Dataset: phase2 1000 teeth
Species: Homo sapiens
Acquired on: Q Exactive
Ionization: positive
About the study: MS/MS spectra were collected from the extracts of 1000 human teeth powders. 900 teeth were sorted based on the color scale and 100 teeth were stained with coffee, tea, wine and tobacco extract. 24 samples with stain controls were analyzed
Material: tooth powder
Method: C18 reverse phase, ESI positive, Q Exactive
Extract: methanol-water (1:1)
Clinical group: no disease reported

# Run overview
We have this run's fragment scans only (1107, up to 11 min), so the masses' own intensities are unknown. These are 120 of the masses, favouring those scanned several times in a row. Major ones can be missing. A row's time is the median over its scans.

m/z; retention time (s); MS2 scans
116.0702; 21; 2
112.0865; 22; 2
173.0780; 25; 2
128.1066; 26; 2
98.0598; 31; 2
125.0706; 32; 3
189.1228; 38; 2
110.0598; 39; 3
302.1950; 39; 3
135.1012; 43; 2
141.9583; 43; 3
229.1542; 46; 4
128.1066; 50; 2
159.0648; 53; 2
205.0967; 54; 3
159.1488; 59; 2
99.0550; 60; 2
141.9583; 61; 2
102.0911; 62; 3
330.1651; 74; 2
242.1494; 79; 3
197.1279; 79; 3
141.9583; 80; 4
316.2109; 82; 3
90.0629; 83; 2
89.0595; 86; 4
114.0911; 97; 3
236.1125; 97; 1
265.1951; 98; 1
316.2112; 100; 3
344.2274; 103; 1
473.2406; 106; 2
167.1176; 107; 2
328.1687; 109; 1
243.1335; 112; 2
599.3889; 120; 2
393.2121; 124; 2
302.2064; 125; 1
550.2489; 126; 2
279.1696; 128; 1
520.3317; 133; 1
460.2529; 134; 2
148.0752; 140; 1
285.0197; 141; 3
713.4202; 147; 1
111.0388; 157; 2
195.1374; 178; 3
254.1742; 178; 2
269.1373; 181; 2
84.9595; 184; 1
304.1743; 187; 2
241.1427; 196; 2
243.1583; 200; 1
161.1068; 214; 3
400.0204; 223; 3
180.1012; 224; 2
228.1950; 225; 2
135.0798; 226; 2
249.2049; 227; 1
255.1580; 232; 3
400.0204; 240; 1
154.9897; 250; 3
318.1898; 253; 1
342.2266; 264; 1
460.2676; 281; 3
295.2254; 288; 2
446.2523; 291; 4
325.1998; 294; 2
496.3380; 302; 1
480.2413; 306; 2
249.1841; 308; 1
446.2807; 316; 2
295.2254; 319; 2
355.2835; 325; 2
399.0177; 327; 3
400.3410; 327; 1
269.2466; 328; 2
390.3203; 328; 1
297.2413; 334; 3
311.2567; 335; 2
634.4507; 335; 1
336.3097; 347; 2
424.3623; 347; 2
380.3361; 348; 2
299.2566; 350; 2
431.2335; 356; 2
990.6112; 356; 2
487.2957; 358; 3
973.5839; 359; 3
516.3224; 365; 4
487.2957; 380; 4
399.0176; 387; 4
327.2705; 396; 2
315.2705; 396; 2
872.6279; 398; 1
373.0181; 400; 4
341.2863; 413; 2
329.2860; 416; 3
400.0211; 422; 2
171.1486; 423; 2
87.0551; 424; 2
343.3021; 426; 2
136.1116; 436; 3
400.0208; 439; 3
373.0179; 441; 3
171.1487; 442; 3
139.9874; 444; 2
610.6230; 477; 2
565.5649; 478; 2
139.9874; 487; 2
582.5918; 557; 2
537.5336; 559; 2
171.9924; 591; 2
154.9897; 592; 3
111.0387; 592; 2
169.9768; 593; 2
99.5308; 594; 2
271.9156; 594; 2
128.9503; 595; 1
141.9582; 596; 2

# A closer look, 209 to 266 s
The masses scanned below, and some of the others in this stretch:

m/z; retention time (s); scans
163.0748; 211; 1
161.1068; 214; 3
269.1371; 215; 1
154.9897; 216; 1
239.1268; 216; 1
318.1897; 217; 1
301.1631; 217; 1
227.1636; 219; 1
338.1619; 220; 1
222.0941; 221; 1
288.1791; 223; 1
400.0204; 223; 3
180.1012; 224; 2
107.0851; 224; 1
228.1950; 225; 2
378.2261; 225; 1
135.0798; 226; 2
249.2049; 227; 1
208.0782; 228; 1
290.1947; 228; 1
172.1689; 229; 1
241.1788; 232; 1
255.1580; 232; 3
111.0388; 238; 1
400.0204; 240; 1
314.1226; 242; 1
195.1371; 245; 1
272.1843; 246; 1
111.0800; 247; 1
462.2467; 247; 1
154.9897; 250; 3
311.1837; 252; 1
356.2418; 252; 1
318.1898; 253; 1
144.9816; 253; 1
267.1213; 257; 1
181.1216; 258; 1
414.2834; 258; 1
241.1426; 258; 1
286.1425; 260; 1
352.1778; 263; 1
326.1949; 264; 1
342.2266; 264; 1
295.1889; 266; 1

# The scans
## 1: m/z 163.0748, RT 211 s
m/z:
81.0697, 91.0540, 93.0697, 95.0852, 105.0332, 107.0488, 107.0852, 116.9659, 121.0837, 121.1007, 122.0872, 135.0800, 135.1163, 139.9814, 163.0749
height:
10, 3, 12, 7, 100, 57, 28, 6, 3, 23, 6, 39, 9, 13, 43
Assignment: Composition C10H11O2+; not identified further. Estimated probability 1.00.
Peak formulas, by exact mass:
  81.0697: C6H9+
  93.0697: C7H9+
  105.0332: C7H5O+
  107.0488: C7H7O+
  107.0852: C8H11+
  135.0800: C9H11O+
  163.0749: precursor

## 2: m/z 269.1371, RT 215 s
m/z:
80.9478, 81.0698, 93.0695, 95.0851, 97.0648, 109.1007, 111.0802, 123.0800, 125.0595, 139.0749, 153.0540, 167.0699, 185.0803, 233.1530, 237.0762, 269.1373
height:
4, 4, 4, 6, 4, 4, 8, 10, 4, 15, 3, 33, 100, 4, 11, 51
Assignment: Composition C14H21O5+; not identified further. Estimated probability 0.96.
Peak formulas, by exact mass:
  81.0698: C6H9+
  93.0695: C7H9+
  95.0851: C7H11+
  97.0648: C6H9O+
  109.1007: C8H13+
  111.0802: C7H11O+
  123.0800: C8H11O+
  139.0749: C8H11O2+
  167.0699: C9H11O3+
  185.0803: C9H13O4+
  269.1373: precursor
Ranked candidates for C14H20O5 [M+H]+:
  12% Phomaligadione B, CCC(C)C(=O)OC1(C)C(=O)CC(OC)=C(C)C1=O
  4% CCC(C)C(=O)OC1(C)C(=O)C(C)=C(O)C=C1OC
  84% none of these

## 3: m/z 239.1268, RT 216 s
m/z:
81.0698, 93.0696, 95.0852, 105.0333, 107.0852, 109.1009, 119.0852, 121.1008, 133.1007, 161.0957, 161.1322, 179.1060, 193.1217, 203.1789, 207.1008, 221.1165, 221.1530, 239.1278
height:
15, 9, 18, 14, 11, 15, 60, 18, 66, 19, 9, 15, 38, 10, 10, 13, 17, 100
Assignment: Ion C13H19O4+, likely [M+H]+ of C13H18O4; structure open. Estimated probability 0.93.
Peak formulas, by exact mass:
  81.0698: C6H9+
  93.0696: C7H9+
  95.0852: C7H11+
  105.0333: C7H5O+
  107.0852: C8H11+
  109.1009: C8H13+
  119.0852: C9H11+
  121.1008: C9H13+
  133.1007: C10H13+
  161.0957: C11H13O+
  161.1322: C12H17+
  179.1060: C11H15O2+
  193.1217: C12H17O2+
  207.1008: C12H15O3+
  221.1165: C13H17O3+
  239.1278: precursor
Ranked candidates for C13H18O4 [M+H]+:
  8% 3-methoxycarbonyladamantane-1-carboxylic acid, COC(=O)C12CC3CC(CC(C(=O)O)(C3)C1)C2
  4% 3-(carboxymethyl)adamantane-1-carboxylic acid, O=C(O)CC12CC3CC(C1)CC(C(=O)O)(C3)C2
  3% 2-methoxycarbonyladamantane-2-carboxylic acid, COC(=O)C1(C(=O)O)C2CC3CC(C2)CC1C3
  3% COC(=O)C12CC3CC(C)(CC(C1)C(=O)O3)C2
  3% CC(=O)C12OC3CCCC(C)C3(C)C1OC2=O
  79% none of these

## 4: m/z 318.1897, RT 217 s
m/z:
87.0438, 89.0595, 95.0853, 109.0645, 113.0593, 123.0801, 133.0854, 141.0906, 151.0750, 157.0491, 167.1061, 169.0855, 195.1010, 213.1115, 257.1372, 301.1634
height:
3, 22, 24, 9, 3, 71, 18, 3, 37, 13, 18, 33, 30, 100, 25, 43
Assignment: Ion C15H28NO6+, likely [M+NH4]+ of C15H24O6; structure open. Estimated probability 0.86.
Peak formulas, by exact mass:
  89.0595: C4H9O2+
  95.0853: C7H11+
  109.0645: C7H9O+
  123.0801: C8H11O+
  133.0854: C6H13O3+
  151.0750: C9H11O2+
  157.0491: C7H9O4+
  167.1061: C10H15O2+
  169.0855: C9H13O3+
  213.1115: C11H17O4+
  257.1372: C13H21O5+
  301.1634: C15H25O6+

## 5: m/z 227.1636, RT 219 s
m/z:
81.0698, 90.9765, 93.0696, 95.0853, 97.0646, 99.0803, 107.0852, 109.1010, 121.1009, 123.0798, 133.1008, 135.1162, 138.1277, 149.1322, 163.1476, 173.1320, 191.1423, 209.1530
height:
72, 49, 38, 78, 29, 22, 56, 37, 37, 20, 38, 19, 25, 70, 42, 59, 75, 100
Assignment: Composition C13H23O3+; not identified further. Estimated probability 1.00.
Peak formulas, by exact mass:
  81.0698: C6H9+
  93.0696: C7H9+
  95.0853: C7H11+
  97.0646: C6H9O+
  99.0803: C6H11O+
  107.0852: C8H11+
  109.1010: C8H13+
  121.1009: C9H13+
  123.0798: C8H11O+
  133.1008: C10H13+
  135.1162: C10H15+
  149.1322: C11H17+
  163.1476: C12H19+
  173.1320: C13H17+
  191.1423: C13H19O+
  209.1530: C13H21O2+

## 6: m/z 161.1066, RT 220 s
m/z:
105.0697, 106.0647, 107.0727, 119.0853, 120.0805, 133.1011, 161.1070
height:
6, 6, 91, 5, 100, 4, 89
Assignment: Composition C10H13N2+; not identified further. Estimated probability 1.00. Class: Organonitrogen compounds.
Peak formulas, by exact mass:
  105.0697: C8H9+
  106.0647: C7H8N+
  107.0727: C7H9N+•
  119.0853: C9H11+
  120.0805: C8H10N+
  161.1070: precursor

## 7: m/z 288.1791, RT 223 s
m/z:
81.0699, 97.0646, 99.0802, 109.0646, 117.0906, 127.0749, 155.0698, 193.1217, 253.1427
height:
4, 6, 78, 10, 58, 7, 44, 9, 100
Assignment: Ion C14H26NO5+, likely [M+NH4]+ of C14H22O5; structure open. Estimated probability 0.99.
Peak formulas, by exact mass:
  81.0699: C6H9+
  97.0646: C6H9O+
  99.0802: C6H11O+
  109.0646: C7H9O+
  117.0906: C6H13O2+
  127.0749: C7H11O2+
  155.0698: C8H11O3+
  193.1217: C12H17O2+
  253.1427: C14H21O4+

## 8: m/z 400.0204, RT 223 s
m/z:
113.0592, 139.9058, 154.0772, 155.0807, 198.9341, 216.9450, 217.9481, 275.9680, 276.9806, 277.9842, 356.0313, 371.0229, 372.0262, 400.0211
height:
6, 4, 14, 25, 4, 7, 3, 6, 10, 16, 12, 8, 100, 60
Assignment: Neutral losses: CO to 372.0262, CO2 to 356.0313.

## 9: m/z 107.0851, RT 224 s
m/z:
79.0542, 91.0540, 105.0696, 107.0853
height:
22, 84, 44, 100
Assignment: Composition C8H11+; not identified further. Estimated probability 1.00.
Peak formulas, by exact mass:
  79.0542: C6H7+
  91.0540: C7H7+
  107.0853: precursor
Ranked candidates for C8H12O [M+H-H2O]+:
  7% 2,5-dimethylcyclohexa-2,4-dien-1-ol, CC1=CC=C(C)C(O)C1
  6% 1,5-dimethylcyclohexa-2,4-dien-1-ol, CC1=CC=CC(C)(O)C1
  5% 1,4-dimethylcyclohexa-2,4-dien-1-ol, CC1=CCC(C)(O)C=C1
  82% none of these

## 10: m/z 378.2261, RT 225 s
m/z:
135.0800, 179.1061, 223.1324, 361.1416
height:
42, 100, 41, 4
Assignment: Composition C21H32NO5+; not identified further. Estimated probability 1.00. Class: Benzene and substituted derivatives.
Peak formulas, by exact mass:
  135.0800: C9H11O+
  179.1061: C11H15O2+
  223.1324: C13H19O3+

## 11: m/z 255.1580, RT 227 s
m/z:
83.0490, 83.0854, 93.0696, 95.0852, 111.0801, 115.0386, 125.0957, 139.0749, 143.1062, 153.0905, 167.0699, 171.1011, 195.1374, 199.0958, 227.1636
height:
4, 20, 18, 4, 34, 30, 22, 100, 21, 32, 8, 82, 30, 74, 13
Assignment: Composition C14H23O4+; not identified further. Estimated probability 0.93.
Peak formulas, by exact mass:
  83.0490: C5H7O+
  83.0854: C6H11+
  93.0696: C7H9+
  95.0852: C7H11+
  111.0801: C7H11O+
  115.0386: C5H7O3+
  125.0957: C8H13O+
  139.0749: C8H11O2+
  143.1062: C8H15O2+
  153.0905: C9H13O2+
  167.0699: C9H11O3+
  171.1011: C9H15O3+
  195.1374: C12H19O2+
  199.0958: C10H15O4+
  227.1636: C13H23O3+

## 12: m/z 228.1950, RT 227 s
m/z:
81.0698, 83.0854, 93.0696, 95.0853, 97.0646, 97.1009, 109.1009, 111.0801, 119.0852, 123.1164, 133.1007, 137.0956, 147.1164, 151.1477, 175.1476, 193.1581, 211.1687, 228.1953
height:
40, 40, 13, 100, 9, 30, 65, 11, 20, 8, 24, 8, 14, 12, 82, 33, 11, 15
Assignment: Composition C13H26NO2+; not identified further. Estimated probability 1.00. Class: Fatty Acyls.
Peak formulas, by exact mass:
  81.0698: C6H9+
  83.0854: C6H11+
  93.0696: C7H9+
  95.0853: C7H11+
  97.0646: C6H9O+
  97.1009: C7H13+
  109.1009: C8H13+
  111.0801: C7H11O+
  119.0852: C9H11+
  123.1164: C9H15+
  133.1007: C10H13+
  147.1164: C11H15+
  151.1477: C11H19+
  175.1476: C13H19+
  193.1581: C13H21O+
  211.1687: C13H23O2+
  228.1953: precursor

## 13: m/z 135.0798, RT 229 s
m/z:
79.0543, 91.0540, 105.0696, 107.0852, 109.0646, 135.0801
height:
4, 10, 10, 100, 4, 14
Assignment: Composition C9H11O+; not identified further. Estimated probability 1.00. Class: Benzene and substituted derivatives. Possibly formed in the source.
Peak formulas, by exact mass:
  91.0540: C7H7+
  105.0696: C8H9+
  107.0852: C8H11+
  135.0801: precursor

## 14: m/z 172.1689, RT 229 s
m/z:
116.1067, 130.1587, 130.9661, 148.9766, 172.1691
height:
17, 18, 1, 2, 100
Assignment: Ion C10H22NO+, likely [M+H]+ of C10H21NO; structure open. Estimated probability 0.98. Class: Carboxylic acids and derivatives.
Peak formulas, by exact mass:
  116.1067: C6H14NO+
  130.1587: C8H20N+
  172.1691: precursor
Ranked candidates for C10H21NO [M+H]+:
  17% N,N-Dibutylacetamide, CCCCN(CCCC)C(C)=O
  83% none of these

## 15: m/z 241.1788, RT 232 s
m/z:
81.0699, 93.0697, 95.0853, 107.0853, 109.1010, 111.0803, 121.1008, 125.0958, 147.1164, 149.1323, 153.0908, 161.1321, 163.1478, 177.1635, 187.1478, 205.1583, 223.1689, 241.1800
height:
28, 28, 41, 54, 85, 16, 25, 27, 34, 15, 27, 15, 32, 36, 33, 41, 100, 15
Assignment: Level 3: related to FA 18:2;O, with -C4H8 (-56.0626 Da). So [M+H]+ of C14H24O3. Likely change: C4H8 fewer (shorter chain). The link is tentative.
Peak formulas, by exact mass:
  81.0699: C6H9+
  93.0697: C7H9+
  95.0853: C7H11+
  107.0853: C8H11+
  109.1010: C8H13+
  111.0803: C7H11O+
  121.1008: C9H13+
  125.0958: C8H13O+
  147.1164: C11H15+
  149.1323: C11H17+
  153.0908: C9H13O2+
  161.1321: C12H17+
  163.1478: C12H19+
  177.1635: C13H21+
  187.1478: C14H19+
  205.1583: C14H21O+
  223.1689: C14H23O2+
  241.1800: precursor

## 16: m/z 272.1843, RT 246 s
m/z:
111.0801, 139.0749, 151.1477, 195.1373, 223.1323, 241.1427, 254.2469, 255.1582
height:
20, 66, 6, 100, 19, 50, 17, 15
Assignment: Composition C14H26NO4+; not identified further. Estimated probability 0.99.
Peak formulas, by exact mass:
  111.0801: C7H11O+
  139.0749: C8H11O2+
  151.1477: C11H19+
  195.1373: C12H19O2+
  223.1323: C13H19O3+
  241.1427: C13H21O4+
  255.1582: C14H23O4+

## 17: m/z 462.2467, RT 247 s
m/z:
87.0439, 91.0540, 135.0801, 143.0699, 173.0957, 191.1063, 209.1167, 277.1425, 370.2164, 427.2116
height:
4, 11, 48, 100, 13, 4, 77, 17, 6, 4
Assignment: Ion C25H36NO7+, likely [M+NH4]+ of C25H32O7; structure open. Estimated probability 0.99. Class: Benzene and substituted derivatives.
Peak formulas, by exact mass:
  91.0540: C7H7+
  135.0801: C9H11O+
  143.0699: C7H11O3+
  173.0957: C12H13O+
  191.1063: C12H15O2+
  209.1167: C12H17O3+
  277.1425: C16H21O4+
Ranked candidates for C25H32O7 [M+NH4]+:
  23% C=C(C)C(=O)OCC(O)COc1ccc(C(C)(C)c2ccc(OCC(O)CO)cc2)cc1 (in silico)
  77% none of these

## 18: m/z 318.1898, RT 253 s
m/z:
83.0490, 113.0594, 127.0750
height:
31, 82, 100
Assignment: Ion C15H28NO6+, likely [M+NH4]+ of C15H24O6; structure open. Estimated probability 0.97.
Peak formulas, by exact mass:
  83.0490: C5H7O+
  113.0594: C6H9O2+
  127.0750: C7H11O2+
Ranked candidates for C15H24O6 [M+NH4]+:
  21% C=C(C)C(=O)OCCOCCOCCOC(=O)C(C)=CC (in silico)
  79% none of these

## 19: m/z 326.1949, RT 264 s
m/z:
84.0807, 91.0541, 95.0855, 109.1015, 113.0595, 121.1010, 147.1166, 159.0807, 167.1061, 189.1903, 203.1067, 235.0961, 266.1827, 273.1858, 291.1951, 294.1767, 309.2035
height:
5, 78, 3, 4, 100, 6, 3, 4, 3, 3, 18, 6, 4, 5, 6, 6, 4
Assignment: Ion C17H28NO5+, likely [M+NH4]+ of C17H24O5; structure open. Estimated probability 0.89.
Peak formulas, by exact mass:
  91.0541: C7H7+
  113.0595: C6H9O2+
  121.1010: C9H13+
  159.0807: C11H11O+

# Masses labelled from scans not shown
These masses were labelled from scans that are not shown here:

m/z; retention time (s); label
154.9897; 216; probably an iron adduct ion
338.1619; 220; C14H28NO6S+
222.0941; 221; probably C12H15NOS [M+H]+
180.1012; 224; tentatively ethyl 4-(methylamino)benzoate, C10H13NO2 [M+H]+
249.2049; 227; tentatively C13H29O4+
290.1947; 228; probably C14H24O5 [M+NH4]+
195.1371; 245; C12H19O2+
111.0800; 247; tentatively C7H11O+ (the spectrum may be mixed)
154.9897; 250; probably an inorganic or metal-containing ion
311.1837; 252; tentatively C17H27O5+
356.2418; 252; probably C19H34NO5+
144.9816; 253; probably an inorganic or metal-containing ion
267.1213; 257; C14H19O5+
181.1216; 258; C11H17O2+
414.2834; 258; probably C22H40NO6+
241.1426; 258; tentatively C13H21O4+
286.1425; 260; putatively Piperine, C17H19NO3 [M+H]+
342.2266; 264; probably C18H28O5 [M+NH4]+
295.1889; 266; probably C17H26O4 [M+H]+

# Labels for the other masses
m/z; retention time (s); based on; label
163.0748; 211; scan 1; C10H11O2+
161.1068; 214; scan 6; C10H13N2+
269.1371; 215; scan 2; C14H21O5+
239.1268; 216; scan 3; probably C13H18O4 [M+H]+
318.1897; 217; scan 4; probably C15H24O6 [M+NH4]+
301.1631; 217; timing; probably [M+H]+ of the molecule that gives 318.1897 (C15H24O6)
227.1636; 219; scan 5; C13H23O3+
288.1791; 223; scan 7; probably C14H22O5 [M+NH4]+
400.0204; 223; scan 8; not assigned
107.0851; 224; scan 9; C8H11+
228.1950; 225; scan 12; C13H26NO2+
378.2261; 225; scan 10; C21H32NO5+
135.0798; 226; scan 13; C9H11O+
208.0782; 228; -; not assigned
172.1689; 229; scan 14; probably C10H21NO [M+H]+
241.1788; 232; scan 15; probably C14H24O3 [M+H]+
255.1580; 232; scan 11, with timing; probably [M+H-H2O]+ of the molecule that gives 290.1947 (C14H24O5)
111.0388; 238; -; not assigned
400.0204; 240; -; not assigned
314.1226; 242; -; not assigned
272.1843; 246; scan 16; C14H26NO4+
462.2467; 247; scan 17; probably C25H32O7 [M+NH4]+
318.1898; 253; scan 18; probably C15H24O6 [M+NH4]+
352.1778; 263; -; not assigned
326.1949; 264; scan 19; probably C17H24O5 [M+NH4]+

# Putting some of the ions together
- At 217 s, 2 masses probably come from one molecule, C15H24O6: 318.1897 [M+NH4]+ and 301.1631 [M+H]+.
- At 228 s, 2 masses probably come from one molecule, C14H24O5: 290.1947 [M+NH4]+ and 255.1580 [M+H-H2O]+.